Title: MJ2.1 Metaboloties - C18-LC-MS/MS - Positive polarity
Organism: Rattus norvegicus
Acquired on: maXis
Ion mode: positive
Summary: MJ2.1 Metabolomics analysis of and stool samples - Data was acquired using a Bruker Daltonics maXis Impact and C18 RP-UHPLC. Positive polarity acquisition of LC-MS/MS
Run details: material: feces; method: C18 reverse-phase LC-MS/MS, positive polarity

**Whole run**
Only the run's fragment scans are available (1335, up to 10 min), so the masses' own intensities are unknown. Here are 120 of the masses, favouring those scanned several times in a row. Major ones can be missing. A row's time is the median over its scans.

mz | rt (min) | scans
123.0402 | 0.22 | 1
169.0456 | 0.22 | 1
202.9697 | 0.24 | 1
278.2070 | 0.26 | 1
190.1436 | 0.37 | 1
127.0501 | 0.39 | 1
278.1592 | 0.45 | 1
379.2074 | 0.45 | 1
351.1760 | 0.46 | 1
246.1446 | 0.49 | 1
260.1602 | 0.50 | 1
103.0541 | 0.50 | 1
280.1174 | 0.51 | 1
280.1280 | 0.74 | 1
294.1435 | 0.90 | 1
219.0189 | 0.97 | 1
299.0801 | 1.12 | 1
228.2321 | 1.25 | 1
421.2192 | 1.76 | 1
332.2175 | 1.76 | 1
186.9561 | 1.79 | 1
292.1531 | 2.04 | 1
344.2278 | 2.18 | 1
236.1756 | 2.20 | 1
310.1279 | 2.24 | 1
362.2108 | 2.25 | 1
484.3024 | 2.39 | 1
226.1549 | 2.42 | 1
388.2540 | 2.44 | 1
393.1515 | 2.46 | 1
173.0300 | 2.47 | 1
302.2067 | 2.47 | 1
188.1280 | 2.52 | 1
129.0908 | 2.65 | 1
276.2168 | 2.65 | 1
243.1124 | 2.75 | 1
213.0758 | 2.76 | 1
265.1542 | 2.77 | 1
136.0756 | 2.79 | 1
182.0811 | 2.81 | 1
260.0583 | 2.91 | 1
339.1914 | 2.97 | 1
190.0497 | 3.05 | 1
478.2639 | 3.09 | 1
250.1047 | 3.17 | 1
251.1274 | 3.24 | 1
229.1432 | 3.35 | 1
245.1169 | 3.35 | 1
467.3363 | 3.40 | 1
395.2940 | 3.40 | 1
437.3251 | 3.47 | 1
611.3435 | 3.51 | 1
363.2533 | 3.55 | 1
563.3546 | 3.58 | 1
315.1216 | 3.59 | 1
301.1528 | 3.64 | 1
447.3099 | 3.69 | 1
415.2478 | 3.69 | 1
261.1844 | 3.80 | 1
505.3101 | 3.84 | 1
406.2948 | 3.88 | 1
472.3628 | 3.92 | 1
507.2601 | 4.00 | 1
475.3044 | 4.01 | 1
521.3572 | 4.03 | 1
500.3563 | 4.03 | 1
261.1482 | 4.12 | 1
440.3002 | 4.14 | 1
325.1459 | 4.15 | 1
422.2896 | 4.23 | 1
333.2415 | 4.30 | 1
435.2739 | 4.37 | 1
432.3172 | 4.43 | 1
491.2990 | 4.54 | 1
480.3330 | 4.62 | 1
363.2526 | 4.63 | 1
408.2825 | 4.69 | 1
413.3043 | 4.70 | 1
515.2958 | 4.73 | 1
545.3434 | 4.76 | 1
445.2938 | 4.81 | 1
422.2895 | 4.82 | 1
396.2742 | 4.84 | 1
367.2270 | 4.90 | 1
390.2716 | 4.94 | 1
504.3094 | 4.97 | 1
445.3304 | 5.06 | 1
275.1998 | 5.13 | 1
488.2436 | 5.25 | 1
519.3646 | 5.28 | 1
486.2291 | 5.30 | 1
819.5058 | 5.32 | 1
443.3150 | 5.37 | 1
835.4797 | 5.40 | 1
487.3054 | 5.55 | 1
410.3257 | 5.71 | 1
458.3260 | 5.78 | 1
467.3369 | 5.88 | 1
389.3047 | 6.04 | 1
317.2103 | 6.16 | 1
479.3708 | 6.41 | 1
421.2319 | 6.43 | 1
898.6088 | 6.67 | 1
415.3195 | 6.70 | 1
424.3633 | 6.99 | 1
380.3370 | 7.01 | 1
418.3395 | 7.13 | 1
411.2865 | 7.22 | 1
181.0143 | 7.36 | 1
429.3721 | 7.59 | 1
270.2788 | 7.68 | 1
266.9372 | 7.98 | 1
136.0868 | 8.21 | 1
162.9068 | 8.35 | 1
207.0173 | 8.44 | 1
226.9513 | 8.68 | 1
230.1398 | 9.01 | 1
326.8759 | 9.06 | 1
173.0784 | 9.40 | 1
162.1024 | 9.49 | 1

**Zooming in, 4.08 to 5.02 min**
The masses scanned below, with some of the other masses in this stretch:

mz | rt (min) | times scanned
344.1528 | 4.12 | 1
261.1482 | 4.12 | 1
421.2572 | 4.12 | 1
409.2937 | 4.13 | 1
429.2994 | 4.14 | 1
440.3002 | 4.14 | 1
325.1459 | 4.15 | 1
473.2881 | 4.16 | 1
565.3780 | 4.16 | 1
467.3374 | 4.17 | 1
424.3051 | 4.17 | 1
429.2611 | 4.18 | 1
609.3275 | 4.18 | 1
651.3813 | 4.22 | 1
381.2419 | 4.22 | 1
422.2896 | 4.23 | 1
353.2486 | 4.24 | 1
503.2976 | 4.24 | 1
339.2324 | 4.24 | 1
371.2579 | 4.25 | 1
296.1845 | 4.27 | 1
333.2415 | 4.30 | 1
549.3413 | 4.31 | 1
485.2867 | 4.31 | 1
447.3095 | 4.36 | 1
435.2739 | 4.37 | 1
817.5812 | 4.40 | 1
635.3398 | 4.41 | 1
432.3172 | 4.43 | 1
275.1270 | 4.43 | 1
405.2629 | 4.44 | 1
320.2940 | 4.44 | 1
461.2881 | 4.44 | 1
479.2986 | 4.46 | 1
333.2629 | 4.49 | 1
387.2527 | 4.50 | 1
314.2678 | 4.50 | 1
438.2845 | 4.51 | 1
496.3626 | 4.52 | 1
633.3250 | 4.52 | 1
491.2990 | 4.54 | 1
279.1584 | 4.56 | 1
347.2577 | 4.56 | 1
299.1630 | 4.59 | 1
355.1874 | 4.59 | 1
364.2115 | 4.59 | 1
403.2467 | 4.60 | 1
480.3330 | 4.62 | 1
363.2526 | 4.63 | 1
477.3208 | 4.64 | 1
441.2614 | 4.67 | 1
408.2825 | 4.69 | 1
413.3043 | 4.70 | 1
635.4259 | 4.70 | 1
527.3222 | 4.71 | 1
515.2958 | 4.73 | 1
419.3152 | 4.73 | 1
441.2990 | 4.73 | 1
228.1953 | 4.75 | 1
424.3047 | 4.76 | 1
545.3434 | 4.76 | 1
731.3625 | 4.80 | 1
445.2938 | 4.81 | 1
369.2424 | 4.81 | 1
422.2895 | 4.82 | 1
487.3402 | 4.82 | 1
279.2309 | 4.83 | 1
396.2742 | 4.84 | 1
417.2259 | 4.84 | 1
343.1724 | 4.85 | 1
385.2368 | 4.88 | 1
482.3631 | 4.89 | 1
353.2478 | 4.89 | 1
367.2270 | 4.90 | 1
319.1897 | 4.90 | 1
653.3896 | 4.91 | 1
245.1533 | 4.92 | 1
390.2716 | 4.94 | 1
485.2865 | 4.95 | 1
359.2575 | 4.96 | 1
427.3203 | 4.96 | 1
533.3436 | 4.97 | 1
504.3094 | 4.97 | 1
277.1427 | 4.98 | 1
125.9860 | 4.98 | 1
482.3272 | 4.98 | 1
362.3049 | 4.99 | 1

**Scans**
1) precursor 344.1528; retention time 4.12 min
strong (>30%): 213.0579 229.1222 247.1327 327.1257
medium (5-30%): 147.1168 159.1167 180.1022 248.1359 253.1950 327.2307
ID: Likely formula C16H22O5S ([M+NH4]+, ion C16H26NO5S+). Estimated probability 0.95.
Peaks: m/z 327.1257 C16H23O5S+ loss of NH3 | m/z 247.1327 C15H19O3+ | m/z 229.1222 C15H17O2+ | m/z 213.0579 C10H13O3S+ | m/z 180.1022 C10H14NO2+ | m/z 159.1167 C12H15+ | m/z 147.1168 C11H15+

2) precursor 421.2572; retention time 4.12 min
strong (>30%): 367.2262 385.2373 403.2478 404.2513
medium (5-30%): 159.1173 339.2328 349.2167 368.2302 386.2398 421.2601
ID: Likely formula C24H36O6 ([M+H]+, ion C24H37O6+). Estimated probability 0.76. Likely class: Steroids and steroid derivatives.
Peaks: m/z 421.2601 C24H37O6+ precursor | m/z 403.2478 C24H35O5+ loss of H2O | m/z 385.2373 C24H33O4+ loss of 2 H2O | m/z 367.2262 C24H31O3+ loss of 3 H2O | m/z 349.2167 C24H29O2+ | m/z 339.2328 C23H31O2+ | m/z 159.1173 C12H15+

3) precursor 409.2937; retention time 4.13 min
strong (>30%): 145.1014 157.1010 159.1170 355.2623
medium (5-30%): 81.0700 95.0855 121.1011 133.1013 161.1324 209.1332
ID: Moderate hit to cholic acid, CC(CCC(=O)O)C1CCC2C3C(O)CC4CC(O)CCC4(C)C3CC(O)C12C; C24H40O5 as [M+H]+. The formula is firmer than the structure. The spectrum does not separate it from Muricholic acid (CC(CCC(=O)O)C1CCC2C3C(O)C(O)C4CC(O)CCC4(C)C3CCC12C). Belongs to Lipids and lipid-like molecules > Steroids and steroid derivatives.
Peaks: m/z 355.2623 C24H35O2+ loss of 3 H2O | m/z 209.1332 C16H17+ | m/z 161.1324 C12H17+ | m/z 159.1170 C12H15+ | m/z 157.1010 C12H13+ | m/z 145.1014 C11H13+ | m/z 133.1013 C10H13+ | m/z 121.1011 C9H13+ | m/z 95.0855 C7H11+ | m/z 81.0700 C6H9+

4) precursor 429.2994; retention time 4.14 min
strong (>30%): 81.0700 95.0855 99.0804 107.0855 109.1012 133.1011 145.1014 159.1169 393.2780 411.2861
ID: Composition C27H41O4+; not identified further. Estimated probability 1.00.
Peaks: m/z 393.2780 C27H37O2+ loss of 2 H2O | m/z 159.1169 C12H15+ | m/z 145.1014 C11H13+ | m/z 133.1011 C10H13+ | m/z 109.1012 C8H13+ | m/z 107.0855 C8H11+ | m/z 99.0804 C6H11O+ | m/z 95.0855 C7H11+ | m/z 81.0700 C6H9+

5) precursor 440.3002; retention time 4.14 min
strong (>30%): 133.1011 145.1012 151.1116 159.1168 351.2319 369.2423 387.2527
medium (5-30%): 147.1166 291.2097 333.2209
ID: Likely formula C24H38O6 ([M+NH4]+, ion C24H42NO6+). Estimated probability 0.98.
Peaks: m/z 387.2527 C24H35O4+ loss of 2 H2O + NH3 | m/z 369.2423 C24H33O3+ | m/z 351.2319 C24H31O2+ | m/z 291.2097 C22H27+ | m/z 159.1168 C12H15+ | m/z 151.1116 C10H15O+ | m/z 147.1166 C11H15+ | m/z 145.1012 C11H13+ | m/z 133.1011 C10H13+

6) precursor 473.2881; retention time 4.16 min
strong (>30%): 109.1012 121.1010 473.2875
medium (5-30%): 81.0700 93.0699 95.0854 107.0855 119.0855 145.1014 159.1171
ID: Formula C26H42O6 ([M+Na]+), rings plus double bonds: 6. No structure assigned.
Peaks: m/z 473.2875 C26H42NaO6+ precursor | m/z 159.1171 C12H15+ | m/z 145.1014 C11H13+ | m/z 121.1010 C9H13+ | m/z 119.0855 C9H11+ | m/z 109.1012 C8H13+ | m/z 107.0855 C8H11+ | m/z 95.0854 C7H11+ | m/z 93.0699 C7H9+ | m/z 81.0700 C6H9+

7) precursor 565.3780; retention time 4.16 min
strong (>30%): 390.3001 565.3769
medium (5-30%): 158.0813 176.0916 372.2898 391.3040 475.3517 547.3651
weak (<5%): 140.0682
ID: Small ions: 158.0813 C7H12NO3+. Tentative formulas, best first: C30H53N4O4S+ 0.50.

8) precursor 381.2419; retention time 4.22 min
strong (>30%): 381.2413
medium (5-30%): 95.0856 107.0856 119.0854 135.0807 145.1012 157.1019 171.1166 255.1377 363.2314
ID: Composition C25H33O3+; not identified further. Estimated probability 0.99.
Peaks: m/z 381.2413 C25H33O3+ precursor | m/z 363.2314 C25H31O2+ loss of H2O | m/z 255.1377 C17H19O2+ | m/z 171.1166 C13H15+ | m/z 157.1019 C12H13+ | m/z 145.1012 C11H13+ | m/z 135.0807 C9H11O+ | m/z 119.0854 C9H11+ | m/z 107.0856 C8H11+ | m/z 95.0856 C7H11+

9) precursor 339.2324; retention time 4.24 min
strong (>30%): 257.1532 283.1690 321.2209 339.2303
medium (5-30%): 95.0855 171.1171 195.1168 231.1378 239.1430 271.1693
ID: Best ion formula, uncertain: C23H31O2+. Estimated probability 0.81.
Peaks: m/z 339.2303 C23H31O2+ precursor | m/z 321.2209 C23H29O+ loss of H2O | m/z 283.1690 C19H23O2+ loss of C4H8 | m/z 271.1693 C18H23O2+ loss of C5H8 | m/z 257.1532 C17H21O2+ loss of C6H10 | m/z 239.1430 C17H19O+ | m/z 231.1378 C15H19O2+ | m/z 195.1168 C15H15+ | m/z 171.1171 C13H15+ | m/z 95.0855 C7H11+

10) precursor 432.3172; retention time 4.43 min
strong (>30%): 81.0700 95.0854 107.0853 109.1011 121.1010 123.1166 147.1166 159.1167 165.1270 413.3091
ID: Best ion formula, uncertain: C27H43O4+. The selected precursor is its M+1 isotope peak. Estimated probability 0.77.

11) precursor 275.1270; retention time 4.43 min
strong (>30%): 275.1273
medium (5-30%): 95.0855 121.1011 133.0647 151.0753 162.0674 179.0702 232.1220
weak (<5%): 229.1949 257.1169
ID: Composition C16H19O4+; not identified further. Estimated probability 1.00.
Peaks: m/z 275.1273 C16H19O4+ precursor | m/z 257.1169 C16H17O3+ loss of H2O | m/z 179.0702 C10H11O3+ loss of C6H8O | m/z 162.0674 C10H10O2+• | m/z 151.0753 C9H11O2+ | m/z 133.0647 C9H9O+ | m/z 121.1011 C9H13+ | m/z 95.0855 C7H11+

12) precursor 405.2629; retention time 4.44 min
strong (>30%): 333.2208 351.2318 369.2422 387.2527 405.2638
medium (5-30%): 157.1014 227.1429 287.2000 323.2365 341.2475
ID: Likely formula C24H36O5 ([M+H]+, ion C24H37O5+). Estimated probability 0.83. Likely class: Steroids and steroid derivatives.
Peaks: m/z 405.2638 C24H37O5+ precursor | m/z 387.2527 C24H35O4+ loss of H2O | m/z 369.2422 C24H33O3+ loss of 2 H2O | m/z 351.2318 C24H31O2+ loss of 3 H2O | m/z 341.2475 C23H33O2+ loss of CH2O2 + H2O | m/z 333.2208 C24H29O+ | m/z 323.2365 C23H31O+ | m/z 287.2000 C19H27O2+ | m/z 227.1429 C16H19O+ | m/z 157.1014 C12H13+
Ranked candidates for C24H36O5 [M+H]+: 12alpha-hydroxy-3,7-diketocholanic acid, CC(CCC(=O)O)C1CCC2C3C(=O)CC4CC(=O)CCC4(C)C3CC(O)C12C, p=0.15 | 3alpha,12alpha-Dihydroxy-6-oxo-5beta-chol-7-en-24-oic Acid, CC(CCC(=O)O)C1CCC2C3=CC(=O)C4CC(O)CCC4(C)C3CC(O)C21C, p=0.09 | 6,7-diketolithocholic acid, CC(CCC(=O)O)C1CCC2C3C(=O)C(=O)C4CC(O)CCC4(C)C3CCC12C, p=0.04 | 3alpha-Hydroxy-1,7-dioxo-5beta-cholan-24-oic Acid, CC(CCC(=O)O)C1CCC2C3C(=O)CC4CC(O)CC(=O)C4(C)C3CCC12C, p=0.04 | 2beta,3beta-Dihydroxy-6-oxo-5alpha-chol-7-en-24-oic acid, CC(CCC(=O)O)C1CCC2C3=CC(=O)C4CC(O)C(O)CC4(C)C3CCC21C, p=0.03 | something else, p=0.65

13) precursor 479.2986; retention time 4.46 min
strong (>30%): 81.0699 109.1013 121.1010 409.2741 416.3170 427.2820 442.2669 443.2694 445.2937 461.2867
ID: Best ion formula, uncertain: C27H43O7+. Estimated probability 0.80.
Peaks: m/z 121.1010 C9H13+ | m/z 109.1013 C8H13+ | m/z 81.0699 C6H9+

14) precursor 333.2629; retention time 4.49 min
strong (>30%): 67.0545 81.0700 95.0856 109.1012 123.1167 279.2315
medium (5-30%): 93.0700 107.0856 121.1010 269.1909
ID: Likely formula C18H36O5 ([M+H]+, ion C18H37O5+). Estimated probability 0.97. Likely class: Fatty Acyls.
Peaks: m/z 279.2315 C18H31O2+ loss of 3 H2O | m/z 123.1167 C9H15+ | m/z 121.1010 C9H13+ | m/z 109.1012 C8H13+ | m/z 107.0856 C8H11+ | m/z 95.0856 C7H11+ | m/z 93.0700 C7H9+ | m/z 81.0700 C6H9+ | m/z 67.0545 C5H7+

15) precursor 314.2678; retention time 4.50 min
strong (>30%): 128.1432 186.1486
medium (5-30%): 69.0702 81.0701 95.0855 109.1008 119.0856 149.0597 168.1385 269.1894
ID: Likely formula C18H35NO3 ([M+H]+, ion C18H36NO3+). Estimated probability 0.72.
Peaks: m/z 186.1486 C10H20NO2+ | m/z 168.1385 C10H18NO+ | m/z 128.1432 C8H18N+ | m/z 119.0856 C9H11+ | m/z 109.1008 C8H13+ | m/z 95.0855 C7H11+ | m/z 81.0701 C6H9+ | m/z 69.0702 C5H9+

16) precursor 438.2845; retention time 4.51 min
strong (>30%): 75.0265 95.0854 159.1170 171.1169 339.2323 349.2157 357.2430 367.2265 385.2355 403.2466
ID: Level 3: related to the [M+NH4]+ ion of Dehydrocholic acid, CC(CCC(=O)O)C1CCC2C3C(=O)CC4CC(=O)CCC4(C)C3CC(=O)C12C, with +H2O (+18.0106 Da). Ion formula C24H40NO6+. The formula is firmer than the structure.
Peaks: m/z 403.2466 C24H35O5+ loss of H2O + NH3 | m/z 385.2355 C24H33O4+ loss of 2 H2O + NH3 | m/z 367.2265 C24H31O3+ | m/z 357.2430 C23H33O3+ | m/z 349.2157 C24H29O2+ | m/z 339.2323 C23H31O2+ | m/z 171.1169 C13H15+ | m/z 159.1170 C12H15+ | m/z 95.0854 C7H11+

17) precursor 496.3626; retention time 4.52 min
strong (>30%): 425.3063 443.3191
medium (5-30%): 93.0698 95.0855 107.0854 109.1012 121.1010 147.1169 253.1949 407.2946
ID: Likely formula C28H46O6 ([M+NH4]+, ion C28H50NO6+). Estimated probability 0.97. Likely class: Steroids and steroid derivatives.
Peaks: m/z 425.3063 C28H41O3+ | m/z 407.2946 C28H39O2+ | m/z 253.1949 C19H25+ | m/z 147.1169 C11H15+ | m/z 121.1010 C9H13+ | m/z 109.1012 C8H13+ | m/z 107.0854 C8H11+ | m/z 95.0855 C7H11+ | m/z 93.0698 C7H9+
Ranked candidates for C28H46O6 [M+NH4]+: CC(CC=CC(CO)CC(=O)O)C1CCC2C3C(O)CC4CC(O)CCC4(C)C3CC(O)C12C, p=0.14 | CCC1C(O)C2C(CC(O)C3(C)C(C(C)CC4(C(=O)O)CC4O)CCC23)C2(C)CCC(O)CC12, p=0.06 | something else, p=0.80

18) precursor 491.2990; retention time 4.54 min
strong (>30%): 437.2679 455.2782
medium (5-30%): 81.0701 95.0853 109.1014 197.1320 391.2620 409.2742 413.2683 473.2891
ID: Best ion formula, uncertain: C28H43O7+. Estimated probability 0.53.
Peaks: m/z 473.2891 C28H41O6+ loss of H2O | m/z 455.2782 C28H39O5+ loss of 2 H2O | m/z 437.2679 C28H37O4+ loss of 3 H2O | m/z 413.2683 C26H37O4+ loss of C2H6O3 | m/z 409.2742 C27H37O3+ | m/z 391.2620 C27H35O2+ | m/z 197.1320 C15H17+ | m/z 109.1014 C8H13+ | m/z 95.0853 C7H11+ | m/z 81.0701 C6H9+

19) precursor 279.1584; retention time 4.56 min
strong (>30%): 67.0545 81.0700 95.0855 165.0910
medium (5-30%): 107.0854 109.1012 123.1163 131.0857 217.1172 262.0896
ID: Composition C16H23O4+; not identified further. May be an in-source fragment. Estimated probability 1.00.
Peaks: m/z 165.0910 C10H13O2+ | m/z 131.0857 C10H11+ | m/z 123.1163 C9H15+ | m/z 109.1012 C8H13+ | m/z 107.0854 C8H11+ | m/z 95.0855 C7H11+ | m/z 81.0700 C6H9+ | m/z 67.0545 C5H7+

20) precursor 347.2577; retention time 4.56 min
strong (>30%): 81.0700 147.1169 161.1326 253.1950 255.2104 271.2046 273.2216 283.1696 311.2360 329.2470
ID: Composition C22H35O3+; not identified further. Estimated probability 1.00. Likely class: Steroids and steroid derivatives.
Peaks: m/z 329.2470 C22H33O2+ loss of H2O | m/z 311.2360 C22H31O+ loss of 2 H2O | m/z 273.2216 C19H29O+ loss of C3H6O2 | m/z 271.2046 C19H27O+ loss of C3H8O2 | m/z 255.2104 C19H27+ loss of C3H8O3 | m/z 253.1950 C19H25+ | m/z 161.1326 C12H17+ | m/z 147.1169 C11H15+ | m/z 81.0700 C6H9+
Ranked candidates: CC1C(=O)OC2CC3C4CCC5CC(O)CCC5(C)C4CCC3(C)C21 as [M+H]+, p=0.13 | Dinordeoxycholic acid, CC(C(=O)O)C1CCC2C3CCC4CC(O)CCC4(C)C3CC(O)C12C as [M+H-H2O]+, p=0.06 | Bis-nor-chenodeoxycholic-acid, CC(C(=O)O)C1CCC2C3C(O)CC4CC(O)CCC4(C)C3CCC12C as [M+H-H2O]+, p=0.04 | something else, p=0.77

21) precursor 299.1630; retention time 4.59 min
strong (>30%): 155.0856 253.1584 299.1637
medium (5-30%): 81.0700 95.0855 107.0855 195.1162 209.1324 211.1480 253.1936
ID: Composition C19H23O3+; not identified further. Estimated probability 1.00.
Peaks: m/z 299.1637 C19H23O3+ precursor | m/z 253.1584 C18H21O+ loss of CH2O2 | m/z 211.1480 C16H19+ loss of C3H4O3 | m/z 209.1324 C16H17+ loss of C3H6O3 | m/z 195.1162 C15H15+ | m/z 155.0856 C12H11+ | m/z 107.0855 C8H11+ | m/z 95.0855 C7H11+ | m/z 81.0700 C6H9+
Ranked candidates for C19H22O3 [M+H]+: CC(=O)c1ccc2c(c1)C1C(=O)OCC3(C)CCCC2(C)C13, p=0.07 | CC(C)c1ccc2c(c1)C(=O)CC1C3(C)CCCC21OC3=O, p=0.04 | something else, p=0.89

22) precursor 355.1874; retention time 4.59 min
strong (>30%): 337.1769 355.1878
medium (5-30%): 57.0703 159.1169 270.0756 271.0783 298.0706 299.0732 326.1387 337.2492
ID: Likely formula C20H28O4 ([M+Na]+, ion C20H28NaO4+). Estimated probability 0.90.
Peaks: m/z 355.1878 C20H28NaO4+ precursor | m/z 337.1769 C20H26NaO3+ loss of H2O | m/z 159.1169 C12H15+ | m/z 57.0703 C4H9+

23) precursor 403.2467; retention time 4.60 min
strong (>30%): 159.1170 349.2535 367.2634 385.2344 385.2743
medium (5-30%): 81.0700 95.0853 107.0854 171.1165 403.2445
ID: Best ion formula, uncertain: C24H35O5+. Estimated probability 0.69.
Peaks: m/z 403.2445 C24H35O5+ precursor | m/z 171.1165 C13H15+ | m/z 159.1170 C12H15+ | m/z 107.0854 C8H11+ | m/z 95.0853 C7H11+ | m/z 81.0700 C6H9+

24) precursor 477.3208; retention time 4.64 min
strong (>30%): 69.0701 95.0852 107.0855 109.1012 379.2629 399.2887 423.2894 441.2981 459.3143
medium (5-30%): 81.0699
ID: Composition C28H45O6+; not identified further. Estimated probability 0.99.
Peaks: m/z 441.2981 C28H41O4+ loss of 2 H2O | m/z 423.2894 C28H39O3+ loss of 3 H2O | m/z 399.2887 C26H39O3+ loss of C2H6O3 | m/z 379.2629 C26H35O2+ | m/z 109.1012 C8H13+ | m/z 107.0855 C8H11+ | m/z 95.0852 C7H11+ | m/z 81.0699 C6H9+ | m/z 69.0701 C5H9+

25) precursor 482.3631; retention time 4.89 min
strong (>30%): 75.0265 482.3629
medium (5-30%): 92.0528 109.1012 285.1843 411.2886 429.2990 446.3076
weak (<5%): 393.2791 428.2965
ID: Small ions: 109.1012 C8H13+.

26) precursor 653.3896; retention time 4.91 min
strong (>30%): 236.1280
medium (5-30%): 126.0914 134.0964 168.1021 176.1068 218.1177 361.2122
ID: Small ions: 134.0964 C9H12N+, 126.0914 C7H12NO+.

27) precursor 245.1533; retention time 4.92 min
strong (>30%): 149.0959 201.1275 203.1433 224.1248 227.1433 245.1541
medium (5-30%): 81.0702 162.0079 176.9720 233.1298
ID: Best ion formula, uncertain: C16H21O2+. This ion alone may not settle the call. Estimated probability 0.88.
Peaks: m/z 245.1541 C16H21O2+ precursor | m/z 227.1433 C16H19O+ loss of H2O | m/z 203.1433 C14H19O+ loss of C2H2O | m/z 201.1275 C14H17O+ loss of C2H4O | m/z 149.0959 C10H13O+ loss of C6H8O | m/z 81.0702 C6H9+

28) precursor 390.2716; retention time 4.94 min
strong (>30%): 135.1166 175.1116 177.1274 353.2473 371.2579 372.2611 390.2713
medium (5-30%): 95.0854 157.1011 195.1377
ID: Likely formula C24H36O4 ([M+H]+, ion C24H37O4+). Estimated probability 0.76. Likely class: Steroids and steroid derivatives. The selected precursor is its M+1 isotope peak.

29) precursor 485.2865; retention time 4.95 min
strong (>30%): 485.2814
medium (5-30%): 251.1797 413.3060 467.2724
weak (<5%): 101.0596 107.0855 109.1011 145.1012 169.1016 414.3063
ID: Likely formula C27H42O6 ([M+Na]+, ion C27H42NaO6+). Estimated probability 0.92. Likely class: Steroids and steroid derivatives.
Peaks: m/z 485.2814 C27H42NaO6+ precursor | m/z 251.1797 C19H23+ | m/z 169.1016 C13H13+ | m/z 145.1012 C11H13+ | m/z 109.1011 C8H13+ | m/z 107.0855 C8H11+ | m/z 101.0596 C5H9O2+

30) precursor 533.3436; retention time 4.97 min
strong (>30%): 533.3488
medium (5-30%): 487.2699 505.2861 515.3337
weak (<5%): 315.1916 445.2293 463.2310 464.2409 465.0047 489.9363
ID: Mass differences fit H2O to 515.3337.

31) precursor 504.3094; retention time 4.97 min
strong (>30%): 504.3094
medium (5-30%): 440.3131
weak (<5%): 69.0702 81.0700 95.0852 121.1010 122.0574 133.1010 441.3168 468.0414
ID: Best ion formula, uncertain: C27H47NNaO4S+. This ion alone may not settle the call. Estimated probability 0.54.
Peaks: m/z 504.3094 C27H47NNaO4S+ precursor | m/z 440.3131 C26H43NNaO3+ loss of CH4OS | m/z 133.1010 C10H13+ | m/z 122.0574 C5H9NNaO+ | m/z 121.1010 C9H13+ | m/z 95.0852 C7H11+ | m/z 81.0700 C6H9+ | m/z 69.0702 C5H9+

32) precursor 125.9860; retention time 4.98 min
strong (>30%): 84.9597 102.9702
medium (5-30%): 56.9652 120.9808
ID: Likely calcium adduct ion: CaC3H4NO2+. Estimated probability 0.65.

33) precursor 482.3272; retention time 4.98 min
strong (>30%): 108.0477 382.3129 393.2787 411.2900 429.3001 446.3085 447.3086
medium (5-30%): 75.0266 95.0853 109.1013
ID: Likely formula C27H47NO4S ([M+H]+, ion C27H48NO4S+). Estimated probability 0.91. Likely class: Steroids and steroid derivatives.
Peaks: m/z 446.3085 C27H44NO2S+ loss of 2 H2O | m/z 382.3129 C23H44NOS+ | m/z 109.1013 C8H13+ | m/z 108.0477 C3H10NOS+ | m/z 95.0853 C7H11+ | m/z 75.0266 C3H7S+
Ranked candidates for C27H47NO4S [M+H]+: CC(CCC(=O)NCCS(C)=O)C1CCC2C3CCC4CC(O)CCC4(C)C3CC(O)C12C, p=0.12 | CC(CCC(=O)NCCS(C)=O)C1CCC2C3C(O)CC4CC(O)CCC4(C)C3CCC12C, p=0.11 | CC(CCC(=O)NCCS(C)=O)C1CCC2C3CC(O)C4CC(O)CCC4(C)C3CCC12C (in silico), p=0.03 | something else, p=0.74

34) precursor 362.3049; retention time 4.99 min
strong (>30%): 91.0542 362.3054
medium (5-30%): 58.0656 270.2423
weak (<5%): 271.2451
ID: Likely C[N+](C)(CCCCCCCCCCCCCC(=O)O)Cc1ccccc1 or a close isomer (C23H40NO2, [M]+). Estimated probability 0.77. Likely class: Benzene and substituted derivatives.
Peaks: m/z 362.3054 C23H40NO2+ precursor | m/z 270.2423 C16H32NO2+ loss of C7H8 | m/z 91.0542 C7H7+ | m/z 58.0656 C3H8N+

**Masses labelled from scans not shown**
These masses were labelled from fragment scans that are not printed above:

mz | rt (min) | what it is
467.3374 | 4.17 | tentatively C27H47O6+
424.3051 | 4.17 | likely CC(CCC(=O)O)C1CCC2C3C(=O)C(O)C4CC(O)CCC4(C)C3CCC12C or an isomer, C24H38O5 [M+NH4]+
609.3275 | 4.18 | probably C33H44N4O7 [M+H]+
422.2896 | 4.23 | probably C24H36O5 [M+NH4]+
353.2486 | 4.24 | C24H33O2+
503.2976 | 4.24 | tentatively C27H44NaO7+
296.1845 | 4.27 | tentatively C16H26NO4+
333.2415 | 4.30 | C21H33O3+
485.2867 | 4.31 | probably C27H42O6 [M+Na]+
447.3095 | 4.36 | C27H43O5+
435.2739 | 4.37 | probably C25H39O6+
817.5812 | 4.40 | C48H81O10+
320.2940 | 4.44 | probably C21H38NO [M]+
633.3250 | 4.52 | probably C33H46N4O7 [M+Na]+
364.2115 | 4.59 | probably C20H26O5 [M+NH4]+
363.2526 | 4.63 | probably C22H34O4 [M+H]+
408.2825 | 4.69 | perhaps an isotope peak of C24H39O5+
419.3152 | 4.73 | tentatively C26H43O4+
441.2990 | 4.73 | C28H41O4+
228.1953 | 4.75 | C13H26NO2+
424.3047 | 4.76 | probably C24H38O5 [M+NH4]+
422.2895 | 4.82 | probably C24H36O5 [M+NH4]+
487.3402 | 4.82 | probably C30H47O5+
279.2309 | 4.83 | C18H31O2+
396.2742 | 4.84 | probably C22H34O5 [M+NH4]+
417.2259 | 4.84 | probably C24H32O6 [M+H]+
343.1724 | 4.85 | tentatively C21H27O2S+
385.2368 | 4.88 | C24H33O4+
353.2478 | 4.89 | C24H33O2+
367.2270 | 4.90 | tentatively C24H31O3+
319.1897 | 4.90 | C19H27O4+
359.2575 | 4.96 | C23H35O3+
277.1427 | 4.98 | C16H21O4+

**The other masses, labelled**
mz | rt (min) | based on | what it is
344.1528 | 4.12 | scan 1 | probably C16H22O5S [M+NH4]+
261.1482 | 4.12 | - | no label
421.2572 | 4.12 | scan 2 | probably C24H36O6 [M+H]+
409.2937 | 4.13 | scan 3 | tentatively cholic acid or an isomer, C24H40O5 [M+H]+
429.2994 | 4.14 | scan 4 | C27H41O4+
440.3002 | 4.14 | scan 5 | probably C24H38O6 [M+NH4]+
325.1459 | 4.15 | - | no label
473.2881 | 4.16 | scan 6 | probably C26H42O6 [M+Na]+
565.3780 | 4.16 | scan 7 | no label
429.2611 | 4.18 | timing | probably [M+Na]+ of the molecule that gives 424.3051 (C24H38O5)
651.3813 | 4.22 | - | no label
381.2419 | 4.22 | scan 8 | C25H33O3+
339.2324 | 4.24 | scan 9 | tentatively C23H31O2+
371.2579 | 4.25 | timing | probably [M+H-2H2O]+ of the molecule that gives 424.3051 (C24H38O5)
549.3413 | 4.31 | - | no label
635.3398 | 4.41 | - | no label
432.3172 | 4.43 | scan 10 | perhaps an isotope peak of C27H43O4+
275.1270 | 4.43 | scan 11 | C16H19O4+
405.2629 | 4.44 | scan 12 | probably C24H36O5 [M+H]+
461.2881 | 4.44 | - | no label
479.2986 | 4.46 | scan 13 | tentatively C27H43O7+
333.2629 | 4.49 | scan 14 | probably C18H36O5 [M+H]+
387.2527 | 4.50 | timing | probably [M+H-H2O]+ of the molecule that gives 405.2629 (C24H36O5)
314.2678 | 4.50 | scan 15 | probably C18H35NO3 [M+H]+
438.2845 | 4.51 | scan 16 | C24H40NO6+
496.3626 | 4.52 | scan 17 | probably C28H46O6 [M+NH4]+
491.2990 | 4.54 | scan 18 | tentatively C28H43O7+
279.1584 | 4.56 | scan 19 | C16H23O4+
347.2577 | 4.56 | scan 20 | C22H35O3+
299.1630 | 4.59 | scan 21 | C19H23O3+
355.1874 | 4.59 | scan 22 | probably C20H28O4 [M+Na]+
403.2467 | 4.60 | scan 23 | tentatively C24H35O5+
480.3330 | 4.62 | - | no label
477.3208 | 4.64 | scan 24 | C28H45O6+
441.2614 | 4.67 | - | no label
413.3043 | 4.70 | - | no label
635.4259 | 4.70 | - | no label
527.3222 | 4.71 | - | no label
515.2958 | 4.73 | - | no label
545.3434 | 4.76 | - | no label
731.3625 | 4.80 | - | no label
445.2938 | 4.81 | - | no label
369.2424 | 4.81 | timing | probably [M+H-2H2O]+ of the molecule that gives 422.2895 (C24H36O5)
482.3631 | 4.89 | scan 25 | no label
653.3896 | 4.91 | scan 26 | no label
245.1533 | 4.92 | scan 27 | tentatively C16H21O2+
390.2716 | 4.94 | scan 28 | perhaps an isotope peak of C24H37O4+
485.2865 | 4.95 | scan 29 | probably C27H42O6 [M+Na]+
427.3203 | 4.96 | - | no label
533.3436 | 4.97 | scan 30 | no label
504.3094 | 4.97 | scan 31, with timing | probably [M+Na]+ of the molecule that gives 482.3272 (C27H47NO4S)
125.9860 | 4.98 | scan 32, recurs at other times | probably a calcium adduct ion (perhaps background, or a peak's tail)
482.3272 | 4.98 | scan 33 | probably C27H47NO4S [M+H]+
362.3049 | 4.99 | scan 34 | likely C[N+](C)(CCCCCCCCCCCCCC(=O)O)Cc1ccccc1 or an isomer, C23H40NO2 [M]+

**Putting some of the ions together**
- At 4.17 min, 3 masses probably come from one molecule, likely CC(CCC(=O)O)C1CCC2C3C(=O)C(O)C4CC(O)CCC4(C)C3CCC12C or an isomer (C24H38O5): 424.3051 [M+NH4]+, 429.2611 [M+Na]+ and 371.2579 [M+H-2H2O]+.
- At 4.44 min, 2 masses probably come from one molecule, C24H36O5: 405.2629 [M+H]+ and 387.2527 [M+H-H2O]+.
- At 4.82 min, 2 masses probably come from one molecule, C24H36O5: 422.2895 [M+NH4]+ and 369.2424 [M+H-2H2O]+.
- At 4.98 min, 2 masses probably come from one molecule, C27H47NO4S: 482.3272 [M+H]+ and 504.3094 [M+Na]+.